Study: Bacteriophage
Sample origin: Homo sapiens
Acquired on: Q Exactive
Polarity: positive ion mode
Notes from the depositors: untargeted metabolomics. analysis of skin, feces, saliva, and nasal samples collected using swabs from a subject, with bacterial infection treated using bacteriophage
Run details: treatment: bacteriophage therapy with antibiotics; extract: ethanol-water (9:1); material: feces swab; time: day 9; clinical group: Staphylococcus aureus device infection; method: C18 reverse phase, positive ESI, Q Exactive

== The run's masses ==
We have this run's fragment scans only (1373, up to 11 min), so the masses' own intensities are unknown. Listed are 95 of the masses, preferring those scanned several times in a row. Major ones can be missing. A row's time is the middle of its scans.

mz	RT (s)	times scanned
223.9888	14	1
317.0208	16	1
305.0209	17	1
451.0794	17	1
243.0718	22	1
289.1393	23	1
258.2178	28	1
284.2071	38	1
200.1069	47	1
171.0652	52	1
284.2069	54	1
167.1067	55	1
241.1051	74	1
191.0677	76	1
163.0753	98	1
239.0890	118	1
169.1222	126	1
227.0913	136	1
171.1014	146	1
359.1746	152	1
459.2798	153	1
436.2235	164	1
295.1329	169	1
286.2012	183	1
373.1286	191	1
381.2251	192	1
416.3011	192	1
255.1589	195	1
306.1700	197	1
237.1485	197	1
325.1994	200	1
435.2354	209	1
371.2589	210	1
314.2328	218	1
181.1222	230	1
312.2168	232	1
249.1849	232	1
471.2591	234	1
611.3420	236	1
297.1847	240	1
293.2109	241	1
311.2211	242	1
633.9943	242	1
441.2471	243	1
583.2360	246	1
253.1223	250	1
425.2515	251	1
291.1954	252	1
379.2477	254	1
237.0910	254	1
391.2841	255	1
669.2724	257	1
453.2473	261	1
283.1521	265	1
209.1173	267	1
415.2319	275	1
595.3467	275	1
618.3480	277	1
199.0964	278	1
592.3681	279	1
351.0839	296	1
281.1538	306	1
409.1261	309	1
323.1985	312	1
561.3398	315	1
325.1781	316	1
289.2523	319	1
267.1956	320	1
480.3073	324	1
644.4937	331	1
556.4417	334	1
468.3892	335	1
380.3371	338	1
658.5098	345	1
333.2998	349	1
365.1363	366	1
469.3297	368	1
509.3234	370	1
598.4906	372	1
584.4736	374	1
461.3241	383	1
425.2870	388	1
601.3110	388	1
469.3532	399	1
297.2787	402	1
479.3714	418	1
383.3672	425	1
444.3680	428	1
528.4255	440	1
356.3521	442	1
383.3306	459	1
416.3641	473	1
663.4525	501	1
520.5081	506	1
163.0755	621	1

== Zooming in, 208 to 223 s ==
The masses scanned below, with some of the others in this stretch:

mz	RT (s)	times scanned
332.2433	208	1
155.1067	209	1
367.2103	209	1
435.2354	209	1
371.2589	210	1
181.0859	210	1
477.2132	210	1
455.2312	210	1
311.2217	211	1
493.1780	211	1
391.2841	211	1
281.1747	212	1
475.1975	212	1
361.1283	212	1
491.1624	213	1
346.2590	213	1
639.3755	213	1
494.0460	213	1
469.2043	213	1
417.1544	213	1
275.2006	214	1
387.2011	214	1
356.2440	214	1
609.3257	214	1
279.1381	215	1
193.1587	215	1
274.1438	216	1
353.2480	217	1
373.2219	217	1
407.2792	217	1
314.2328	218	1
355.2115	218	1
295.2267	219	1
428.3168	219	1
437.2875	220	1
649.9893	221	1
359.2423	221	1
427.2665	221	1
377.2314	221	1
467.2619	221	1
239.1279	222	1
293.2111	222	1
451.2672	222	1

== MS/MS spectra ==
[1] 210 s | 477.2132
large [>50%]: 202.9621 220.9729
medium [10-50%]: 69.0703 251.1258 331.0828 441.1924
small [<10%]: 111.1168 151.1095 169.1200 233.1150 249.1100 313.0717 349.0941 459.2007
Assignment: C20H38NaO9S+; most likely C20H38O9S as [M+Na]+. No structure assigned.
Annotated peaks: 349.0941 C12H22NaO8S+; 331.0828 C12H20NaO7S+; 251.1258 C12H20NaO4+; 220.9729 C4H6NaO7S+; 202.9621 C4H4NaO6S+; 169.1200 C8H18NaO2+; 151.1095 C8H16NaO+; 69.0703 C5H9+

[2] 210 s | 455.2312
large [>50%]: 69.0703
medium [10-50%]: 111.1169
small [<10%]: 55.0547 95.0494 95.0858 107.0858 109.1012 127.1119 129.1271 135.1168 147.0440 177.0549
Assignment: Appears at about the same time as scan 1, and together they fit one molecule, C20H38O9S, as [M+Na]+ there and [M+H]+ here. So this ion is probably C20H39O9S+.
Annotated peaks: 129.1271 C8H17O+; 127.1119 C8H15O+; 111.1169 C8H15+; 109.1012 C8H13+; 69.0703 C5H9+; 55.0547 C4H7+

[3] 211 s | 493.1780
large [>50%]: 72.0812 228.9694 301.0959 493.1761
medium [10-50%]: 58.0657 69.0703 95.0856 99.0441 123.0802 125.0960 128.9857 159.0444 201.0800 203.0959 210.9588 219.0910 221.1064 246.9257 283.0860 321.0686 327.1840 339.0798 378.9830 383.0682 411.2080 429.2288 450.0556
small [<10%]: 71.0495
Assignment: Fragments with one fitting formula: 125.0960 C8H13O+, 123.0802 C8H11O+, 99.0441 C5H7O2+, 95.0856 C7H11+, 72.0812 C4H10N+, 71.0495 C4H7O+, 69.0703 C5H9+.

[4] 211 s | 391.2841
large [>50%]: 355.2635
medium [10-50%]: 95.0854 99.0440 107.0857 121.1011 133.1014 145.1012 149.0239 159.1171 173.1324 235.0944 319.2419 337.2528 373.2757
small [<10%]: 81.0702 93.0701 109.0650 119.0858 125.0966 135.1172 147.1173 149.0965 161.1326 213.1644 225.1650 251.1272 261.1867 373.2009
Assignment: Composition C24H39O4+; not identified further.
Annotated peaks: 355.2635 C24H35O2+ loss of 2 H2O; 337.2528 C24H33O+ loss of 3 H2O; 319.2419 C24H31+; 251.1272 C14H19O4+; 213.1644 C16H21+; 173.1324 C13H17+; 161.1326 C12H17+; 159.1171 C12H15+; 149.0965 C10H13O+; 149.0239 C8H5O3+; 147.1173 C11H15+; 145.1012 C11H13+; 135.1172 C10H15+; 133.1014 C10H13+; 125.0966 C8H13O+; 121.1011 C9H13+; 119.0858 C9H11+; 109.0650 C7H9O+; 107.0857 C8H11+; 99.0440 C5H7O2+; 95.0854 C7H11+; 93.0701 C7H9+; 81.0702 C6H9+

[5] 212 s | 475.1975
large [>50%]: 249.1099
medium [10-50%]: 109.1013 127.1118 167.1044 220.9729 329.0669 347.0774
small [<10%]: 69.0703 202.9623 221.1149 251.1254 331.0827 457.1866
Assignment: Tentative composition C20H36NaO9S+.
Annotated peaks: 457.1866 C20H34NaO8S+ loss of H2O; 347.0774 C12H20NaO8S+; 331.0827 C12H20NaO7S+; 329.0669 C12H18NaO7S+; 249.1099 C12H18NaO4+; 220.9729 C4H6NaO7S+; 202.9623 C4H4NaO6S+; 167.1044 C8H16NaO2+; 127.1118 C8H15O+; 109.1013 C8H13+; 69.0703 C5H9+

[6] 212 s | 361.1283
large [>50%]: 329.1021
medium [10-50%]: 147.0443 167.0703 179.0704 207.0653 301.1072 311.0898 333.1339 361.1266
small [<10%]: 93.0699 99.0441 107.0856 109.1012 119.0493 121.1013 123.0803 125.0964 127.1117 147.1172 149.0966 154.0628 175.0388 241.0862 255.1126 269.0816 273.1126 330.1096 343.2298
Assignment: C19H21O7+; most likely C19H20O7 as [M+H]+. No structure assigned.
Annotated peaks: 361.1266 precursor; 333.1339 C18H21O6+ loss of CO; 329.1021 C18H17O6+ loss of CH4O; 301.1072 C17H17O5+ loss of C2H4O2; 273.1126 C16H17O4+ loss of C3H4O3; 269.0816 C16H13O4+ loss of C3H8O3; 241.0862 C15H13O3+; 207.0653 C11H11O4+; 179.0704 C10H11O3+; 175.0388 C10H7O3+; 167.0703 C9H11O3+; 149.0966 C10H13O+; 147.1172 C11H15+; 147.0443 C9H7O2+; 127.1117 C8H15O+; 125.0964 C8H13O+; 123.0803 C8H11O+; 121.1013 C9H13+; 119.0493 C8H7O+; 109.1012 C8H13+; 107.0856 C8H11+; 99.0441 C5H7O2+; 93.0699 C7H9+

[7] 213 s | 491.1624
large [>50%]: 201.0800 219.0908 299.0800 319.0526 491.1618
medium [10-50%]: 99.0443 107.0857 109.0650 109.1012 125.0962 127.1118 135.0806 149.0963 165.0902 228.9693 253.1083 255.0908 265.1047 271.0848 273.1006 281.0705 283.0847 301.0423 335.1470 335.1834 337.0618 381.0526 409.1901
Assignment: Fragments with one fitting formula: 149.0963 C10H13O+, 135.0806 C9H11O+, 127.1118 C8H15O+, 125.0962 C8H13O+, 109.1012 C8H13+, 109.0650 C7H9O+, 107.0857 C8H11+, 99.0443 C5H7O2+.

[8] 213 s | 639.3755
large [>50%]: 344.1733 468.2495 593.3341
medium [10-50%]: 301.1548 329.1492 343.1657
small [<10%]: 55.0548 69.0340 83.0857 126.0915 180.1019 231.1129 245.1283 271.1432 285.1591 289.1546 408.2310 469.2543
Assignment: Tentative composition C35H51N4O7+.
Annotated peaks: 593.3341 C33H45N4O6+ loss of C2H6O; 468.2495 C26H34N3O5+; 344.1733 C19H24N2O4+•; 343.1657 C19H23N2O4+; 329.1492 C18H21N2O4+; 301.1548 C17H21N2O3+; 289.1546 C16H21N2O3+; 285.1591 C17H21N2O2+; 180.1019 C10H14NO2+; 126.0915 C7H12NO+; 83.0857 C6H11+; 55.0548 C4H7+

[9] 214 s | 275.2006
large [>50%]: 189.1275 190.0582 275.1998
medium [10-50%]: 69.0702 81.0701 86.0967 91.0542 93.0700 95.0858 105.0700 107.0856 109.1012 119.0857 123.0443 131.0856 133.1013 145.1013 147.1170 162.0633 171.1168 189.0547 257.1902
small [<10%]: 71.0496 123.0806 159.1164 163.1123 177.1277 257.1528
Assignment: Mass differences fit H2O to 257.1902. Fragments with one fitting formula: 171.1168 C13H15+, 163.1123 C11H15O+, 159.1164 C12H15+, 147.1170 C11H15+, 145.1013 C11H13+, 133.1013 C10H13+, 131.0856 C10H11+, 123.0806 C8H11O+, 123.0443 C7H7O2+, 119.0857 C9H11+, 109.1012 C8H13+, 107.0856 C8H11+, 105.0700 C8H9+, 95.0858 C7H11+, 93.0700 C7H9+, 91.0542 C7H7+, 86.0967 C5H12N+, 81.0701 C6H9+, 71.0496 C4H7O+, 69.0702 C5H9+.

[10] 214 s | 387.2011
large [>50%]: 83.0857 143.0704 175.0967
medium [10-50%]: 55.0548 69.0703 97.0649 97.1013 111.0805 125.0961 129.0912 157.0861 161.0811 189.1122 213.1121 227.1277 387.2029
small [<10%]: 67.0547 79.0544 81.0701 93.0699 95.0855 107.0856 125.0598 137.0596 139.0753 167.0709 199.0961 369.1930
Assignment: Tentative composition C19H31O8+.
Annotated peaks: 387.2029 precursor; 227.1277 C12H19O4+; 213.1121 C11H17O4+; 199.0961 C10H15O4+; 189.1122 C9H17O4+; 175.0967 C8H15O4+; 161.0811 C7H13O4+; 157.0861 C8H13O3+; 143.0704 C7H11O3+; 139.0753 C8H11O2+; 137.0596 C8H9O2+; 129.0912 C7H13O2+; 125.0961 C8H13O+; 125.0598 C7H9O2+; 111.0805 C7H11O+; 107.0856 C8H11+; 97.1013 C7H13+; 97.0649 C6H9O+; 95.0855 C7H11+; 93.0699 C7H9+; 83.0857 C6H11+; 81.0701 C6H9+; 79.0544 C6H7+; 69.0703 C5H9+; 67.0547 C5H7+; 55.0548 C4H7+

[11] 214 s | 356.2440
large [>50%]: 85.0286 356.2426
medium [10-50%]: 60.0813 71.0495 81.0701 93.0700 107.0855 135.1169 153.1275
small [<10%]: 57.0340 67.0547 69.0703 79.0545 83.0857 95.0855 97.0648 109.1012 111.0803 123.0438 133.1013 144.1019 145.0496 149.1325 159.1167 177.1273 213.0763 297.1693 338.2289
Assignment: acylcarnitine; CAR 12:2;O; C19H33NO5; [M+H]+.
Annotated peaks: 356.2426 precursor; 297.1693 C16H25O5+ loss of C3H9N; 213.0763 C10H13O5+; 177.1273 C12H17O+; 159.1167 C12H15+; 153.1275 C10H17O+; 149.1325 C11H17+; 145.0496 C6H9O4+; 144.1019 C7H14NO2+; 135.1169 C10H15+; 123.0438 C7H7O2+; 111.0803 C7H11O+; 109.1012 C8H13+; 107.0855 C8H11+; 97.0648 C6H9O+; 95.0855 C7H11+; 93.0700 C7H9+; 85.0286 C4H5O2+; 81.0701 C6H9+; 79.0545 C6H7+; 71.0495 C4H7O+; 69.0703 C5H9+; 67.0547 C5H7+; 60.0813 C3H10N+; 57.0340 C3H5O+

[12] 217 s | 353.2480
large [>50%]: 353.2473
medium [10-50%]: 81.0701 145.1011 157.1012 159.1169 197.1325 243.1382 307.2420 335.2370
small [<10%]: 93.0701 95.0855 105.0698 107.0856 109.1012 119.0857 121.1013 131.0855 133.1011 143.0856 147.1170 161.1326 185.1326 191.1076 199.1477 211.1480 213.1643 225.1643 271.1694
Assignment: Composition C24H33O2+; not identified further.
Annotated peaks: 353.2473 precursor; 335.2370 C24H31O+ loss of H2O; 307.2420 C23H31+ loss of CH2O2; 271.1694 C18H23O2+ loss of C6H10; 243.1382 C16H19O2+; 225.1643 C17H21+; 213.1643 C16H21+; 211.1480 C16H19+; 199.1477 C15H19+; 197.1325 C15H17+; 191.1076 C12H15O2+; 185.1326 C14H17+; 161.1326 C12H17+; 159.1169 C12H15+; 157.1012 C12H13+; 147.1170 C11H15+; 145.1011 C11H13+; 143.0856 C11H11+; 133.1011 C10H13+; 131.0855 C10H11+; 121.1013 C9H13+; 119.0857 C9H11+; 109.1012 C8H13+; 107.0856 C8H11+; 105.0698 C8H9+; 95.0855 C7H11+; 93.0701 C7H9+; 81.0701 C6H9+

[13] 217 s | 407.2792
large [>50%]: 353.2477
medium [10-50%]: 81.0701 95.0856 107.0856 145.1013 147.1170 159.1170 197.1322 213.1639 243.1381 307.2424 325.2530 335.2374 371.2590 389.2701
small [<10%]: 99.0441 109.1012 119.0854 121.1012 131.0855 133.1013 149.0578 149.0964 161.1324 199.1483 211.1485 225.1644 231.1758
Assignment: [M+H]+, C24H38O5, CC(CCC(=O)O)C1CCC2C3C(O)CC4CC(O)CCC4(C)C3CC(=O)C12C, 3-alpha-7-beta-12-keto [level 2].
Annotated peaks: 389.2701 C24H37O4+ loss of H2O; 371.2590 C24H35O3+ loss of 2 H2O; 353.2477 C24H33O2+ loss of 3 H2O; 335.2374 C24H31O+; 325.2530 C23H33O+; 307.2424 C23H31+; 213.1639 C16H21+; 211.1485 C16H19+; 199.1483 C15H19+; 197.1322 C15H17+; 161.1324 C12H17+; 159.1170 C12H15+; 147.1170 C11H15+; 145.1013 C11H13+; 133.1013 C10H13+; 131.0855 C10H11+; 121.1012 C9H13+; 119.0854 C9H11+; 109.1012 C8H13+; 107.0856 C8H11+; 95.0856 C7H11+; 81.0701 C6H9+

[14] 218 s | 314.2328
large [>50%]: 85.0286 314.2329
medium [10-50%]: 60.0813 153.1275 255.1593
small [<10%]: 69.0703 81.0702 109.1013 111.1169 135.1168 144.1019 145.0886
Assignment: Level 3: CAR 10:1 | C17H31NO4 | [M+H]+.
Annotated peaks: 314.2329 precursor; 255.1593 C14H23O4+ loss of C3H9N; 153.1275 C10H17O+; 135.1168 C10H15+; 85.0286 C4H5O2+; 81.0702 C6H9+; 69.0703 C5H9+; 60.0813 C3H10N+

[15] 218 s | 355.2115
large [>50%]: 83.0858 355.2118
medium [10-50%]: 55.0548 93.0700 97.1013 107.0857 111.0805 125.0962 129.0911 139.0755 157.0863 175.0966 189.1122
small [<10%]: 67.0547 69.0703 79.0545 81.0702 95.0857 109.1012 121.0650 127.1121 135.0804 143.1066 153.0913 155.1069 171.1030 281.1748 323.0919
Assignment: Tentative composition C19H31O6+.
Annotated peaks: 355.2118 precursor; 281.1748 C16H25O4+ loss of C3H6O2; 189.1122 C9H17O4+; 175.0966 C8H15O4+; 157.0863 C8H13O3+; 155.1069 C9H15O2+; 153.0913 C9H13O2+; 143.1066 C8H15O2+; 139.0755 C8H11O2+; 135.0804 C9H11O+; 129.0911 C7H13O2+; 127.1121 C8H15O+; 125.0962 C8H13O+; 121.0650 C8H9O+; 111.0805 C7H11O+; 109.1012 C8H13+; 107.0857 C8H11+; 97.1013 C7H13+; 95.0857 C7H11+; 93.0700 C7H9+; 83.0858 C6H11+; 81.0702 C6H9+; 79.0545 C6H7+; 69.0703 C5H9+; 67.0547 C5H7+; 55.0548 C4H7+

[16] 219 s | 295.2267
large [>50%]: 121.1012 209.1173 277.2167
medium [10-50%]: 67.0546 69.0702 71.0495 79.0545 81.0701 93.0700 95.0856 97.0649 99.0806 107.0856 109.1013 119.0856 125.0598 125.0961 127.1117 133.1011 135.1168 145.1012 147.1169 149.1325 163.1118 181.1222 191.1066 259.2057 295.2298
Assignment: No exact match. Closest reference: FA 18:3;O2 ([M+H-H2O]+ 293.2111), shifted by +2.0157 (+H2). That gives C18H31O3+. Treat the relationship as a lead only.
Annotated peaks: 295.2298 precursor; 277.2167 C18H29O2+ loss of H2O; 163.1118 C11H15O+; 149.1325 C11H17+; 147.1169 C11H15+; 145.1012 C11H13+; 135.1168 C10H15+; 133.1011 C10H13+; 127.1117 C8H15O+; 125.0961 C8H13O+; 121.1012 C9H13+; 119.0856 C9H11+; 109.1013 C8H13+; 107.0856 C8H11+; 99.0806 C6H11O+; 97.0649 C6H9O+; 95.0856 C7H11+; 93.0700 C7H9+; 81.0701 C6H9+; 79.0545 C6H7+; 71.0495 C4H7O+; 69.0702 C5H9+; 67.0546 C5H7+

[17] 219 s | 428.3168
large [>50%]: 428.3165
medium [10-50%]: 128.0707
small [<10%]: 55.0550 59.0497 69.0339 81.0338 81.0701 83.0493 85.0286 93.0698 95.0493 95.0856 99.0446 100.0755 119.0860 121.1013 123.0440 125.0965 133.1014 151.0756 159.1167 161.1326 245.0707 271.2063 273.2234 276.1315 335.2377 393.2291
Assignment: Tentative composition C27H42NO3+. This scan alone may not settle the call.
Annotated peaks: 428.3165 precursor; 335.2377 C24H31O+; 271.2063 C19H27O+; 161.1326 C12H17+; 159.1167 C12H15+; 151.0756 C9H11O2+; 133.1014 C10H13+; 128.0707 C6H10NO2+; 125.0965 C8H13O+; 123.0440 C7H7O2+; 121.1013 C9H13+; 119.0860 C9H11+; 100.0755 C5H10NO+; 99.0446 C5H7O2+; 95.0856 C7H11+; 95.0493 C6H7O+; 93.0698 C7H9+; 85.0286 C4H5O2+; 83.0493 C5H7O+; 81.0701 C6H9+; 81.0338 C5H5O+; 69.0339 C4H5O+; 59.0497 C3H7O+; 55.0550 C4H7+

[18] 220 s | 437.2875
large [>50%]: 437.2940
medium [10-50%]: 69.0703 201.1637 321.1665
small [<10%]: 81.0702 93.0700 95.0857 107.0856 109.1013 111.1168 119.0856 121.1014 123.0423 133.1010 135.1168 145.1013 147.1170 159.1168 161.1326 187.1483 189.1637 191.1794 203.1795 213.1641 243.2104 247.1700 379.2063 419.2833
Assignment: Fragments with one fitting formula: 161.1326 C12H17+, 159.1168 C12H15+, 147.1170 C11H15+, 145.1013 C11H13+, 135.1168 C10H15+, 133.1010 C10H13+, 121.1014 C9H13+, 119.0856 C9H11+, 111.1168 C8H15+, 109.1013 C8H13+, 107.0856 C8H11+, 95.0857 C7H11+, 93.0700 C7H9+, 81.0702 C6H9+, 69.0703 C5H9+.

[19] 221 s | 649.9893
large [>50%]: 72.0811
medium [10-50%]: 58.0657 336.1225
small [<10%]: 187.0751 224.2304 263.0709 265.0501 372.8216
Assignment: Fragments with one fitting formula: 72.0811 C4H10N+, 58.0657 C3H8N+.

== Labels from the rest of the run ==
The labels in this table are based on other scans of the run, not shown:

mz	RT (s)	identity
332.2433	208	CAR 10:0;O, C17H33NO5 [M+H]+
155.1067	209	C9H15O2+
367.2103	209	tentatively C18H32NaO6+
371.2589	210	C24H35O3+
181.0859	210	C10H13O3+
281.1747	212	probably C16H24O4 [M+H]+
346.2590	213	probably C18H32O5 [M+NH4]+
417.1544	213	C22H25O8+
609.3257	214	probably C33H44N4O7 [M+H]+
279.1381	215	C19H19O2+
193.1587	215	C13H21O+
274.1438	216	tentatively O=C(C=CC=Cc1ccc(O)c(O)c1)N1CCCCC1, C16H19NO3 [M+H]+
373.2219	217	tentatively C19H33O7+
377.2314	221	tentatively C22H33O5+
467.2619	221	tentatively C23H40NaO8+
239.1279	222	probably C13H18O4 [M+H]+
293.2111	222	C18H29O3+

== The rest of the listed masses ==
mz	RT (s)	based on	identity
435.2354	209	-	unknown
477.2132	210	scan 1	probably C20H38O9S [M+Na]+
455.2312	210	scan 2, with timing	probably [M+H]+ of the molecule that gives 477.2132 (C20H38O9S)
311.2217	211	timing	probably [M+H-H2O]+ of the molecule that gives 346.2590 (C18H32O5)
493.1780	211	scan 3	unknown
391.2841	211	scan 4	C24H39O4+
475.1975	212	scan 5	tentatively C20H36NaO9S+
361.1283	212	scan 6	probably C19H20O7 [M+H]+
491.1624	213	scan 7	unknown
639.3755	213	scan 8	tentatively C35H51N4O7+
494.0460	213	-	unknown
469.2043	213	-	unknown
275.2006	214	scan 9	unknown
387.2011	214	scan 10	tentatively C19H31O8+
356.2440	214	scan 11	CAR 12:2;O, C19H33NO5 [M+H]+
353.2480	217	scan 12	C24H33O2+
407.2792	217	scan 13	putatively 3-alpha-7-beta-12-keto, C24H38O5 [M+H]+
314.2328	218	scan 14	CAR 10:1, C17H31NO4 [M+H]+
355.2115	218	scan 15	tentatively C19H31O6+
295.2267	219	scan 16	C18H31O3+
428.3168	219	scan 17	tentatively C27H42NO3+
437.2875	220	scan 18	unknown
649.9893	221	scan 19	unknown
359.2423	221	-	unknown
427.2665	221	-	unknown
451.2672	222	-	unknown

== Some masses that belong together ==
- At 210 s, 2 masses probably come from one molecule, C20H38O9S: 477.2132 [M+Na]+ and 455.2312 [M+H]+.
- At 213 s, 2 masses probably come from one molecule, C18H32O5: 346.2590 [M+NH4]+ and 311.2217 [M+H-H2O]+.